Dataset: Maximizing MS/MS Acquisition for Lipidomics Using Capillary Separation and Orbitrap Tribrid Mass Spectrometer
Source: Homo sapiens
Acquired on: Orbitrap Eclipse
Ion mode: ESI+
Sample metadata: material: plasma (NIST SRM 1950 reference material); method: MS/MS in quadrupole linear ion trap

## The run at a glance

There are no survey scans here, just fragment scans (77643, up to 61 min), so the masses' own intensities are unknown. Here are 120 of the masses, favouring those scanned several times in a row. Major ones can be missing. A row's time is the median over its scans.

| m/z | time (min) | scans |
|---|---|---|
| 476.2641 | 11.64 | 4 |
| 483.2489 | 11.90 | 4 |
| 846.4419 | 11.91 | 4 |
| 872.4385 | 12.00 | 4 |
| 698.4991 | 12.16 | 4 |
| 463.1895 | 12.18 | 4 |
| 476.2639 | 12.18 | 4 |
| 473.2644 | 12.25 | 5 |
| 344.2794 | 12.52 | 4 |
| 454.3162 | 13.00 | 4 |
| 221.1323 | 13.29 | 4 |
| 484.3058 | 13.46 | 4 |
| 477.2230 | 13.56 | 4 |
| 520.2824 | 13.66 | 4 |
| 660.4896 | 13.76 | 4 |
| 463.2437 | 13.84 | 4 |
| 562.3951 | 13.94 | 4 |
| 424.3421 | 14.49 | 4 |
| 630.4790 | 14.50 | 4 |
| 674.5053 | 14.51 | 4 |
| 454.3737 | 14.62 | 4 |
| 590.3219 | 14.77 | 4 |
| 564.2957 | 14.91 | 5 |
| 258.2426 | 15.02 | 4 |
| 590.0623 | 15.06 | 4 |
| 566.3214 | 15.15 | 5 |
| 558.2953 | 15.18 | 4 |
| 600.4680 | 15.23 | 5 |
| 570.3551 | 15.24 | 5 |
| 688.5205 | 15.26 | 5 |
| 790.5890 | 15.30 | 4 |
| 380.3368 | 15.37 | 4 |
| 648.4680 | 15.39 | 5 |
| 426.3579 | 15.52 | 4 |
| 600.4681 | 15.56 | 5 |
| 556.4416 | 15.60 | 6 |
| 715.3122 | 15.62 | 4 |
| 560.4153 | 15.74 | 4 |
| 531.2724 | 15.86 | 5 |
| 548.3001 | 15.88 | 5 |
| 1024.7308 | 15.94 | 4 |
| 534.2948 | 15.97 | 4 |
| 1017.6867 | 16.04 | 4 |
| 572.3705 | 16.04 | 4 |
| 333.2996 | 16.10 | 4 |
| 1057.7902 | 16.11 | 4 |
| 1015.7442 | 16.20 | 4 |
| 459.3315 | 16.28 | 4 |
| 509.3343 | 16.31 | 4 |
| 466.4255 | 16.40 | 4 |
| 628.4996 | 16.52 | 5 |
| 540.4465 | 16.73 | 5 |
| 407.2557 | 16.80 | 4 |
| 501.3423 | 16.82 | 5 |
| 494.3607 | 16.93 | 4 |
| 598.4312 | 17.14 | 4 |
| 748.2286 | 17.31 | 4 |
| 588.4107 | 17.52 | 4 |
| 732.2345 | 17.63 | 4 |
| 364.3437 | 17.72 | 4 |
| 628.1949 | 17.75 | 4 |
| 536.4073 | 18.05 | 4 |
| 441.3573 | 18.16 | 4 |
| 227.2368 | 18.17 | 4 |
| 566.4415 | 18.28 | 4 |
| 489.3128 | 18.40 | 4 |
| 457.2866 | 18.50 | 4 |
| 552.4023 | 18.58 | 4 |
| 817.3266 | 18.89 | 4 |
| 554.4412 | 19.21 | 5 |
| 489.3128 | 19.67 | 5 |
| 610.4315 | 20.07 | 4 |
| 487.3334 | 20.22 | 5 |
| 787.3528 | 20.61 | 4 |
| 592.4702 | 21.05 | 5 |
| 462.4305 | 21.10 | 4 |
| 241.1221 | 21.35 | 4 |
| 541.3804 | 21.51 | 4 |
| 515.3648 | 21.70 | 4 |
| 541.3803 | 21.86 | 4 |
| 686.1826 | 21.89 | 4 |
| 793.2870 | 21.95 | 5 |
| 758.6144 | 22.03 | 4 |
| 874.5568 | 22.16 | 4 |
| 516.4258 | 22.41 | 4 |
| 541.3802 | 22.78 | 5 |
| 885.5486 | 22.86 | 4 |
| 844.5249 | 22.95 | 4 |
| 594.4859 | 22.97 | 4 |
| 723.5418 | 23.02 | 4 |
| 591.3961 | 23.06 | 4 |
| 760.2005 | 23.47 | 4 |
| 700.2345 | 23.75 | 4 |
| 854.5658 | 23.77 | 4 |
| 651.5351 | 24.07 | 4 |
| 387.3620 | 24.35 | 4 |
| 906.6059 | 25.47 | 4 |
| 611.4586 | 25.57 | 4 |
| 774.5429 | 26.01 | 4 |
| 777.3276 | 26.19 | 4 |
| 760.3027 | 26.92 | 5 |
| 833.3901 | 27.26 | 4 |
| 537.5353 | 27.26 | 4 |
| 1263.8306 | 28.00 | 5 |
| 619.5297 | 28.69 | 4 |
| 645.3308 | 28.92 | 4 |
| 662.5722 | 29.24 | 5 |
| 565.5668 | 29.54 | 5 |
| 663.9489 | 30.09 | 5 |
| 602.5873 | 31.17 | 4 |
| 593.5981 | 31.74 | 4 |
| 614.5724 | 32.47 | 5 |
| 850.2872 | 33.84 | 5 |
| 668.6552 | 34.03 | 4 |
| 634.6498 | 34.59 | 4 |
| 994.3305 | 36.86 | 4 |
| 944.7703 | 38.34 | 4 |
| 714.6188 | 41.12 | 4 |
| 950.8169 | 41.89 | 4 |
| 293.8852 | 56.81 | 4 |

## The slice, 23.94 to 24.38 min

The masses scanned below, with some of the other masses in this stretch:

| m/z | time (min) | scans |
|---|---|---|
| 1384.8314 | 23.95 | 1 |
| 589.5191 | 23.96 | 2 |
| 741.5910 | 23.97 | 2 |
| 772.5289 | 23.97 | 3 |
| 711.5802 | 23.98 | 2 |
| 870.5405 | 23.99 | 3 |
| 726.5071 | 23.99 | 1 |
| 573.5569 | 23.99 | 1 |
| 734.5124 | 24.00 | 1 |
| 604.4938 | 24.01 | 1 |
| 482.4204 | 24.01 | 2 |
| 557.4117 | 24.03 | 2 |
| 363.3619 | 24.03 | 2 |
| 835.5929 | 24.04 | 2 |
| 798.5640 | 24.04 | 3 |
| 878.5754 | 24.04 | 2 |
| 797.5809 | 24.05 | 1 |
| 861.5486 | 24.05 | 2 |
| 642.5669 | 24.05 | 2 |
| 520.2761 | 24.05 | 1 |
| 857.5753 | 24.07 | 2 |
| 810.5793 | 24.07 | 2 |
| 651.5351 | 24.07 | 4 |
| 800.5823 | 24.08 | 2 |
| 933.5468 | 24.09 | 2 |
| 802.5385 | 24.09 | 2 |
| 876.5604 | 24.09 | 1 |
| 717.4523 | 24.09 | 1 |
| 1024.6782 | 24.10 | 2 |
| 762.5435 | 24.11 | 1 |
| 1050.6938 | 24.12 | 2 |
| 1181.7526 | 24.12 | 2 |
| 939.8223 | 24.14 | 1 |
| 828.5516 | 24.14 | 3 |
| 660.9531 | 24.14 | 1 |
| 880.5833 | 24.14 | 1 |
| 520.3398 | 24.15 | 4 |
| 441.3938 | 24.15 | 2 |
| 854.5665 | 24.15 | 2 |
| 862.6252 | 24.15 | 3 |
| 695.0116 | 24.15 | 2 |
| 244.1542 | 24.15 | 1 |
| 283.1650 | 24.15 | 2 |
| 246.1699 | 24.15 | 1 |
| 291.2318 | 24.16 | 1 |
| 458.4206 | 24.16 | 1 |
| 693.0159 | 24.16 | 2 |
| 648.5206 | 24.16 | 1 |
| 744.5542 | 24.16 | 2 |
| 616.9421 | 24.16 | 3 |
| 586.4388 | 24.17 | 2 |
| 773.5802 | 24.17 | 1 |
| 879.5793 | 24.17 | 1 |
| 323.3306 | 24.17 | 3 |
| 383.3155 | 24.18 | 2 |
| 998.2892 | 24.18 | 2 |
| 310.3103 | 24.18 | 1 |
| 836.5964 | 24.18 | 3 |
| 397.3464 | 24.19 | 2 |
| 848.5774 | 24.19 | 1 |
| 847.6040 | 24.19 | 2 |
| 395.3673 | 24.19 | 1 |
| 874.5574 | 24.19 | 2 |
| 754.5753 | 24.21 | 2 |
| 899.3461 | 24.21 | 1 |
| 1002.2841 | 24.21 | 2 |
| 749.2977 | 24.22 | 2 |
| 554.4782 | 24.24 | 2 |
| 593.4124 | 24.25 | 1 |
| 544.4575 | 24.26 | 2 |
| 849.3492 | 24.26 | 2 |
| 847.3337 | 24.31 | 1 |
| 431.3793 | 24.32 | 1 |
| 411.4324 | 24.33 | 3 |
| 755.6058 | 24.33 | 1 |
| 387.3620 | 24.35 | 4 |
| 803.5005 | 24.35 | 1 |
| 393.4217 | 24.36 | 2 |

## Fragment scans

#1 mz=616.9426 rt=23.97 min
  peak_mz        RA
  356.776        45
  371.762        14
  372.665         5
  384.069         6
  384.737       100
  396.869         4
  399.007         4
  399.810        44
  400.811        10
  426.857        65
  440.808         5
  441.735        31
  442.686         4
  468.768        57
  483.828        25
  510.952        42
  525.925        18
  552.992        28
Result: Reads as inorganic or metal-containing ion. Estimated probability 0.65.

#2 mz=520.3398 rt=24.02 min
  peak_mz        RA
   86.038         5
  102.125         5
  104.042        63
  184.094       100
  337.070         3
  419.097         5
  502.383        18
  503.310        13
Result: Ion formula C26H51NO7P+; adduct and structure open. A better scan would help confirm this.

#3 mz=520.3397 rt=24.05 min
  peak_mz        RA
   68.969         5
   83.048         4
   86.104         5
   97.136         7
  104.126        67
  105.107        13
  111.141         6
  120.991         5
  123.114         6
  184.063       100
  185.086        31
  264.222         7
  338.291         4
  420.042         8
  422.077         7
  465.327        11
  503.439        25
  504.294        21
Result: Ion formula C26H51NO7P+; adduct and structure open. A better scan would help confirm this. Some main peaks are unassigned, so the spectrum may be mixed.

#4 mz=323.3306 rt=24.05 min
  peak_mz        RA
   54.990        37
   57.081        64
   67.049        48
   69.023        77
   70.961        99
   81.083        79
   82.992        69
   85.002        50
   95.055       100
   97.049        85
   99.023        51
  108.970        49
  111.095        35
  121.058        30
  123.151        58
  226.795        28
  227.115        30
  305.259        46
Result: Ion formula C22H43O+; adduct and structure open. A better scan would help confirm this. Some main peaks are unassigned, so the spectrum may be mixed.

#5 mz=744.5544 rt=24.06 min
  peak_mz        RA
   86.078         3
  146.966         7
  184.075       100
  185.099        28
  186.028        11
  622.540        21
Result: Ion C41H79NO8P+, likely [M+H]+ of C41H78NO8P; structure open. Estimated probability 1.00.
Assigned peaks: 622.540 C38H72NO5+ (loss of C3H7O3P); 184.075 C12H10NO+

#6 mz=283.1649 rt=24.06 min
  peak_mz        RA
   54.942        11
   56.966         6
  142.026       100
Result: Ion formula probably C14H23N2O4+. A better scan would help confirm this. Estimated probability 0.73.
Assigned peaks: 142.026 C6H6O4+•
Possible structures for C7H11NO2 [2M+H]+ (probability): 1-morpholin-4-ylprop-2-en-1-one, C=CC(=O)N1CCOCC1: 24%; something else: 76%

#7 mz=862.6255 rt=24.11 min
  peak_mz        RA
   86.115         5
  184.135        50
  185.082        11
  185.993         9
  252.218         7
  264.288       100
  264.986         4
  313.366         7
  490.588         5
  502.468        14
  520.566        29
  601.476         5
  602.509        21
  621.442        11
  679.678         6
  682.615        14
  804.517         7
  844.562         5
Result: Ion formula probably C46H88NO13+. A better scan would help confirm this. Some main peaks are unassigned, so the spectrum may be mixed.

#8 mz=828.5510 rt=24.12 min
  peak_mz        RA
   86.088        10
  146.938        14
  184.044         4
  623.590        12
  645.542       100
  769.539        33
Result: Ion C46H80NNaO8P+, likely [M+Na]+ of C46H80NO8P; structure open. A better scan would help confirm this. Estimated probability 0.89.
Assigned peaks: 769.539 C46H76NO6P+•

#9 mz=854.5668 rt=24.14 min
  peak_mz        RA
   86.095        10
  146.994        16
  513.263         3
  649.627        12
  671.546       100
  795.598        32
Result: Ion C48H82NNaO8P+, likely [M+Na]+ of C48H82NO8P; structure open. A better scan would help confirm this. Estimated probability 0.87.
Assigned peaks: 649.627 C46H81O+

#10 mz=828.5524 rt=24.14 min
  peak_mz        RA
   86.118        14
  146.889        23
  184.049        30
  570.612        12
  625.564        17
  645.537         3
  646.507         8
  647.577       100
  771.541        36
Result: Ion C46H80NNaO8P+, likely [M+Na]+ of C46H80NO8P; structure open. A better scan would help confirm this. Estimated probability 0.92.

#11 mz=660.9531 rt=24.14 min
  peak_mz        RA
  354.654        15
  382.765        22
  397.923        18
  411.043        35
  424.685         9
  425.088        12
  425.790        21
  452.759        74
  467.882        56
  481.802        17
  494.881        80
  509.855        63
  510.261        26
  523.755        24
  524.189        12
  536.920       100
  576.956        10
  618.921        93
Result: Reads as inorganic or metal-containing ion. Estimated probability 0.65.

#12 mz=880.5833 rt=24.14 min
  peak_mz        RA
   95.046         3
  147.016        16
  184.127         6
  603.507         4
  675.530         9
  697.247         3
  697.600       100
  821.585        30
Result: Ion formula probably C50H84NNaO8P+. A better scan would help confirm this.

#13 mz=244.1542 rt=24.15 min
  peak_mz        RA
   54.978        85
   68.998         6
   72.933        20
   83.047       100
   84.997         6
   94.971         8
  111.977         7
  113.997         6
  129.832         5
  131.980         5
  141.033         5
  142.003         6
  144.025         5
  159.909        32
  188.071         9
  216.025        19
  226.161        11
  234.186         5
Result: Ion formula probably C12H22NO4+. Some main peaks are unassigned, so the spectrum may be mixed.

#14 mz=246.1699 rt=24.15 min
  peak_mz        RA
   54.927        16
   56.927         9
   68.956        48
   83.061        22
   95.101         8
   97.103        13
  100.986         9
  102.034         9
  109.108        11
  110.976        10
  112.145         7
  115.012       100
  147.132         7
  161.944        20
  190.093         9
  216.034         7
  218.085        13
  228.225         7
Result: Ion formula probably C12H24NO4+. Some main peaks are unassigned, so the spectrum may be mixed.

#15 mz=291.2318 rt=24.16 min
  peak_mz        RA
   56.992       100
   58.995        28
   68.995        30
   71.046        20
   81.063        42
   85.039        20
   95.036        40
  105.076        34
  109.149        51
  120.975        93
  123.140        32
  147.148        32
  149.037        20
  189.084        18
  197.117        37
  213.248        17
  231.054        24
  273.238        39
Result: Ion formula probably C19H31O2+. Some main peaks are unassigned, so the spectrum may be mixed.

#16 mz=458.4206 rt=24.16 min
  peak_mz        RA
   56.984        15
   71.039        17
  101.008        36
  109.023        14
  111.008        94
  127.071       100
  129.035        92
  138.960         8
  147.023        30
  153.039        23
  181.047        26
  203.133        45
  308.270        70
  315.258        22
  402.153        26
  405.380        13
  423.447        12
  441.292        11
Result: Ion formula probably C27H56NO4+. Some main peaks are unassigned, so the spectrum may be mixed.

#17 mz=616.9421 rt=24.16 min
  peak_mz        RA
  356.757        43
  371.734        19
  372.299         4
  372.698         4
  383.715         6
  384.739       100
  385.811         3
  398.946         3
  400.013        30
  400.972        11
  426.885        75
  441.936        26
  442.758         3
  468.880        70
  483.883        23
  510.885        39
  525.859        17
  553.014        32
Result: Reads as inorganic or metal-containing ion. Estimated probability 0.65.

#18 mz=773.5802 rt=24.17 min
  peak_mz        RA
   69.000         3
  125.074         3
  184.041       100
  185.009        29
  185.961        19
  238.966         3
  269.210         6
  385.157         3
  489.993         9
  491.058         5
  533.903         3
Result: Ion formula probably C42H82N2O8P+.

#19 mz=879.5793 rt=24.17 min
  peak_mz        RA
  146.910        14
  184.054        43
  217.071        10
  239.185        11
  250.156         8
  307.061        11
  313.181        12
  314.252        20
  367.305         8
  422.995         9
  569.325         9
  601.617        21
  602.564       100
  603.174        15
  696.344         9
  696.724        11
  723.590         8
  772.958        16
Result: Ion formula probably C45H85NO13P+. What was isolated is the M+1 isotope of that ion.

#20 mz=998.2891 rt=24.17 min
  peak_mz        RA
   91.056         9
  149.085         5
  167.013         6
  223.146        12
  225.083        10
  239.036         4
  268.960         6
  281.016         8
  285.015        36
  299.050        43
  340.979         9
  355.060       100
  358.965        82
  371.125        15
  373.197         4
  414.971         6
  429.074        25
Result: Reads as siloxane background ion. A better scan would help confirm this. Estimated probability 0.93.

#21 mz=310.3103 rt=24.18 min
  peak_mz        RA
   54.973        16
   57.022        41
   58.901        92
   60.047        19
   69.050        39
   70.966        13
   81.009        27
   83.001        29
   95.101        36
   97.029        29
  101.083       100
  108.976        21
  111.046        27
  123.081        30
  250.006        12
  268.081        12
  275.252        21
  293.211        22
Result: Ion formula probably C20H40NO+.

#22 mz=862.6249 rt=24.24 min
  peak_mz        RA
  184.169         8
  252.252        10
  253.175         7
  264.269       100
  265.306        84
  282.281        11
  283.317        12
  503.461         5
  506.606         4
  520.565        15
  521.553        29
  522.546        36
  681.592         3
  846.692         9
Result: Ion formula probably C46H88NO13+.

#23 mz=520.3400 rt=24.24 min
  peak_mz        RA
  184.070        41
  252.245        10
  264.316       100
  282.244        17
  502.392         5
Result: Ion formula probably C26H51NO7P+. Some main peaks are unassigned, so the spectrum may be mixed.

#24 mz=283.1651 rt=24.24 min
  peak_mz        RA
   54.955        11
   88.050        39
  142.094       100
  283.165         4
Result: Ion formula probably C14H23N2O4+. A better scan would help confirm this.

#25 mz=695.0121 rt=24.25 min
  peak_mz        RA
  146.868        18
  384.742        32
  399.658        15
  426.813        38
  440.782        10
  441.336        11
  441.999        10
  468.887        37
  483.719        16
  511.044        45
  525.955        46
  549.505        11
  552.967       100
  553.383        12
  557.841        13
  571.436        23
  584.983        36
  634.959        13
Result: Reads as inorganic or metal-containing ion. Estimated probability 0.65.

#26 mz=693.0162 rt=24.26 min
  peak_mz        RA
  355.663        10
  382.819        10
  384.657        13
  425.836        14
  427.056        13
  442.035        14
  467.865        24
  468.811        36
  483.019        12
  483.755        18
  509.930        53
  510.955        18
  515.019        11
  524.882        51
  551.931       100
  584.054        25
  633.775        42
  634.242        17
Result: Reads as inorganic or metal-containing ion. Estimated probability 0.65.

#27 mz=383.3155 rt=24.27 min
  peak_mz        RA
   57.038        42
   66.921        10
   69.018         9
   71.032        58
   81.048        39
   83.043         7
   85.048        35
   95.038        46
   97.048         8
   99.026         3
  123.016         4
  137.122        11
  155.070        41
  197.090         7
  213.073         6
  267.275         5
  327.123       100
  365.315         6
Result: Ion formula probably C23H43O4+. Possibly formed in the source. Some main peaks are unassigned, so the spectrum may be mixed.

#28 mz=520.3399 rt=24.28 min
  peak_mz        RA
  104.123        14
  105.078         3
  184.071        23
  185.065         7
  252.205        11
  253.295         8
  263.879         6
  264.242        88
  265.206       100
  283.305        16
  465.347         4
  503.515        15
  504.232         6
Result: Ion formula probably C26H51NO7P+. Some main peaks are unassigned, so the spectrum may be mixed.

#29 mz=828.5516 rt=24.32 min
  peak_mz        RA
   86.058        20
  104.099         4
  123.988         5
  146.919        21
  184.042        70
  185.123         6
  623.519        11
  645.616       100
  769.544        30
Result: Ion formula probably C46H80NNaO8P+. A better scan would help confirm this.

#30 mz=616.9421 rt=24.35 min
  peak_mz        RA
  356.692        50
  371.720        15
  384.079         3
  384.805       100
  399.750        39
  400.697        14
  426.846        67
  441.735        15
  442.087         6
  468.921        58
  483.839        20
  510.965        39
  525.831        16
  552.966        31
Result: Reads as inorganic or metal-containing ion. Estimated probability 0.65.

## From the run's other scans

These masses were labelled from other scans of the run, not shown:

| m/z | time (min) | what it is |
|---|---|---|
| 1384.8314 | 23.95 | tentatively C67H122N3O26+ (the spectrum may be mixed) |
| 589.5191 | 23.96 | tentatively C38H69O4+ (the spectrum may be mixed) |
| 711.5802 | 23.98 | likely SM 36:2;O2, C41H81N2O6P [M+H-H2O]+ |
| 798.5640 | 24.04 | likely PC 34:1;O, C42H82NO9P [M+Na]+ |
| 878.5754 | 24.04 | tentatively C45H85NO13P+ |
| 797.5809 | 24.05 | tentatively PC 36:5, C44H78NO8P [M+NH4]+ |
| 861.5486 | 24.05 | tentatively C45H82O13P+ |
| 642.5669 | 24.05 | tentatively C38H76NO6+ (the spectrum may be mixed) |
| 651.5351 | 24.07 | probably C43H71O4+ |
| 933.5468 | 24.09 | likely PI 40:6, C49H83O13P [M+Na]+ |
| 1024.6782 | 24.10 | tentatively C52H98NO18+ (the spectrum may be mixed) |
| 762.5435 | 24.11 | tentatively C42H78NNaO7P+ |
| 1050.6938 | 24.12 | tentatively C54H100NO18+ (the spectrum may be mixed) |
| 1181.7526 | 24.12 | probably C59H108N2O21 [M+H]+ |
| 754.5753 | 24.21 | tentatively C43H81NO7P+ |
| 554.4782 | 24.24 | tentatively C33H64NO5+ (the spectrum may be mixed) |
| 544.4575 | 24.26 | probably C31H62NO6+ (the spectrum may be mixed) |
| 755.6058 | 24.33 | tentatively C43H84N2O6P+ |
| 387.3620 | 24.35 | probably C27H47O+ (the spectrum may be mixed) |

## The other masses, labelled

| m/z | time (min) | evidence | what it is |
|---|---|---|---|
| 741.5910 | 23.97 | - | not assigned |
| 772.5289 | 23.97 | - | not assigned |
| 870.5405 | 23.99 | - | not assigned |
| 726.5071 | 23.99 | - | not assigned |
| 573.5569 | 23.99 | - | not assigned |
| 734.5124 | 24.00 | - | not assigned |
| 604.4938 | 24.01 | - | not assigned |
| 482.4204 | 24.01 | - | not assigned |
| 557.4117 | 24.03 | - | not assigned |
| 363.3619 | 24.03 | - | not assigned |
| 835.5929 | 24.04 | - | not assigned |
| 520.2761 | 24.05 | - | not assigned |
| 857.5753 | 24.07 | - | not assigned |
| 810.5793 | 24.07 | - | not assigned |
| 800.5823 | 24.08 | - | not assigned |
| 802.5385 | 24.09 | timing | probably [M+Na]+ of the molecule that gives 797.5809 (tentatively PC 36:5) |
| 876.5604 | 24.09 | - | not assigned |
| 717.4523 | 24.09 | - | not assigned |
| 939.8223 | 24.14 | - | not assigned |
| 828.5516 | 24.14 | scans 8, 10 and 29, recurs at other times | probably C46H80NO8P [M+Na]+ (perhaps background, or a peak's tail) |
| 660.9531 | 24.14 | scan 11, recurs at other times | probably an inorganic or metal-containing ion (perhaps background, or a peak's tail) |
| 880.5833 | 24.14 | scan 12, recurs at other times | tentatively C50H84NNaO8P+ (perhaps background, or a peak's tail) |
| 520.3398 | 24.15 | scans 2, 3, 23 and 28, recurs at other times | probably C26H51NO7P+ (perhaps background, or a peak's tail) |
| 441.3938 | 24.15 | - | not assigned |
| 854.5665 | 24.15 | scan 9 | probably C48H82NO8P [M+Na]+ |
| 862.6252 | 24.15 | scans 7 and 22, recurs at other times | tentatively C46H88NO13+ (the spectrum may be mixed) (perhaps background, or a peak's tail) |
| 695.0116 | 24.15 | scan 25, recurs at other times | probably an inorganic or metal-containing ion (perhaps background, or a peak's tail) |
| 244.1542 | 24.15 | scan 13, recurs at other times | tentatively C12H22NO4+ (the spectrum may be mixed) (perhaps background, or a peak's tail) |
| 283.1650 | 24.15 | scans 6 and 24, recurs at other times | tentatively C14H23N2O4+ (perhaps background, or a peak's tail) |
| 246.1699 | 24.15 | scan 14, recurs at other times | tentatively C12H24NO4+ (the spectrum may be mixed) (perhaps background, or a peak's tail) |
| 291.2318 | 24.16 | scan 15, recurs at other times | tentatively C19H31O2+ (the spectrum may be mixed) (perhaps background, or a peak's tail) |
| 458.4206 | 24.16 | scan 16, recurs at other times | tentatively C27H56NO4+ (the spectrum may be mixed) (perhaps background, or a peak's tail) |
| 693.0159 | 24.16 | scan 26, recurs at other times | probably an inorganic or metal-containing ion (perhaps background, or a peak's tail) |
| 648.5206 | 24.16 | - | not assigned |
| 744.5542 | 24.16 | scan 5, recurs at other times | probably C41H78NO8P [M+H]+ (perhaps background, or a peak's tail) |
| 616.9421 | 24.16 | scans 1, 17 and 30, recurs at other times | probably an inorganic or metal-containing ion (perhaps background, or a peak's tail) |
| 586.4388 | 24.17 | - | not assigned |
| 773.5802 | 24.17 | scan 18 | tentatively C42H82N2O8P+ |
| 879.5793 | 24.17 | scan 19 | perhaps an isotope peak of C45H85NO13P+ |
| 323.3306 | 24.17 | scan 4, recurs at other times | probably C22H43O+ (the spectrum may be mixed) (perhaps background, or a peak's tail) |
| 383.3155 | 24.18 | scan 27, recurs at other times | tentatively C23H43O4+ (the spectrum may be mixed) (perhaps background, or a peak's tail) |
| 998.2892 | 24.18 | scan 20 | probably a siloxane background ion |
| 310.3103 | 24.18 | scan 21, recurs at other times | tentatively C20H40NO+ (perhaps background, or a peak's tail) |
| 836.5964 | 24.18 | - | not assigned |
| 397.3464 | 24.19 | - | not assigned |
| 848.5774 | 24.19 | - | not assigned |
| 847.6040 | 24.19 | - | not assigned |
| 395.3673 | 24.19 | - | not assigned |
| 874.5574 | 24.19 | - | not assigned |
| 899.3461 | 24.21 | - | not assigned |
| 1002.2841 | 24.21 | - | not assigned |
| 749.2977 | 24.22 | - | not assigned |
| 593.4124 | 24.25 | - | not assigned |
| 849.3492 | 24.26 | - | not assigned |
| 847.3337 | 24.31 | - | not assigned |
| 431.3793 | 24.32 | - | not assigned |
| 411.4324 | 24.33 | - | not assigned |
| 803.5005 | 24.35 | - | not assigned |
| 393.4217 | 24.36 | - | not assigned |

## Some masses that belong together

- At 24.05 min, 2 masses probably come from one molecule, tentatively PC 36:5 (C44H78NO8P): 797.5809 [M+NH4]+ and 802.5385 [M+Na]+.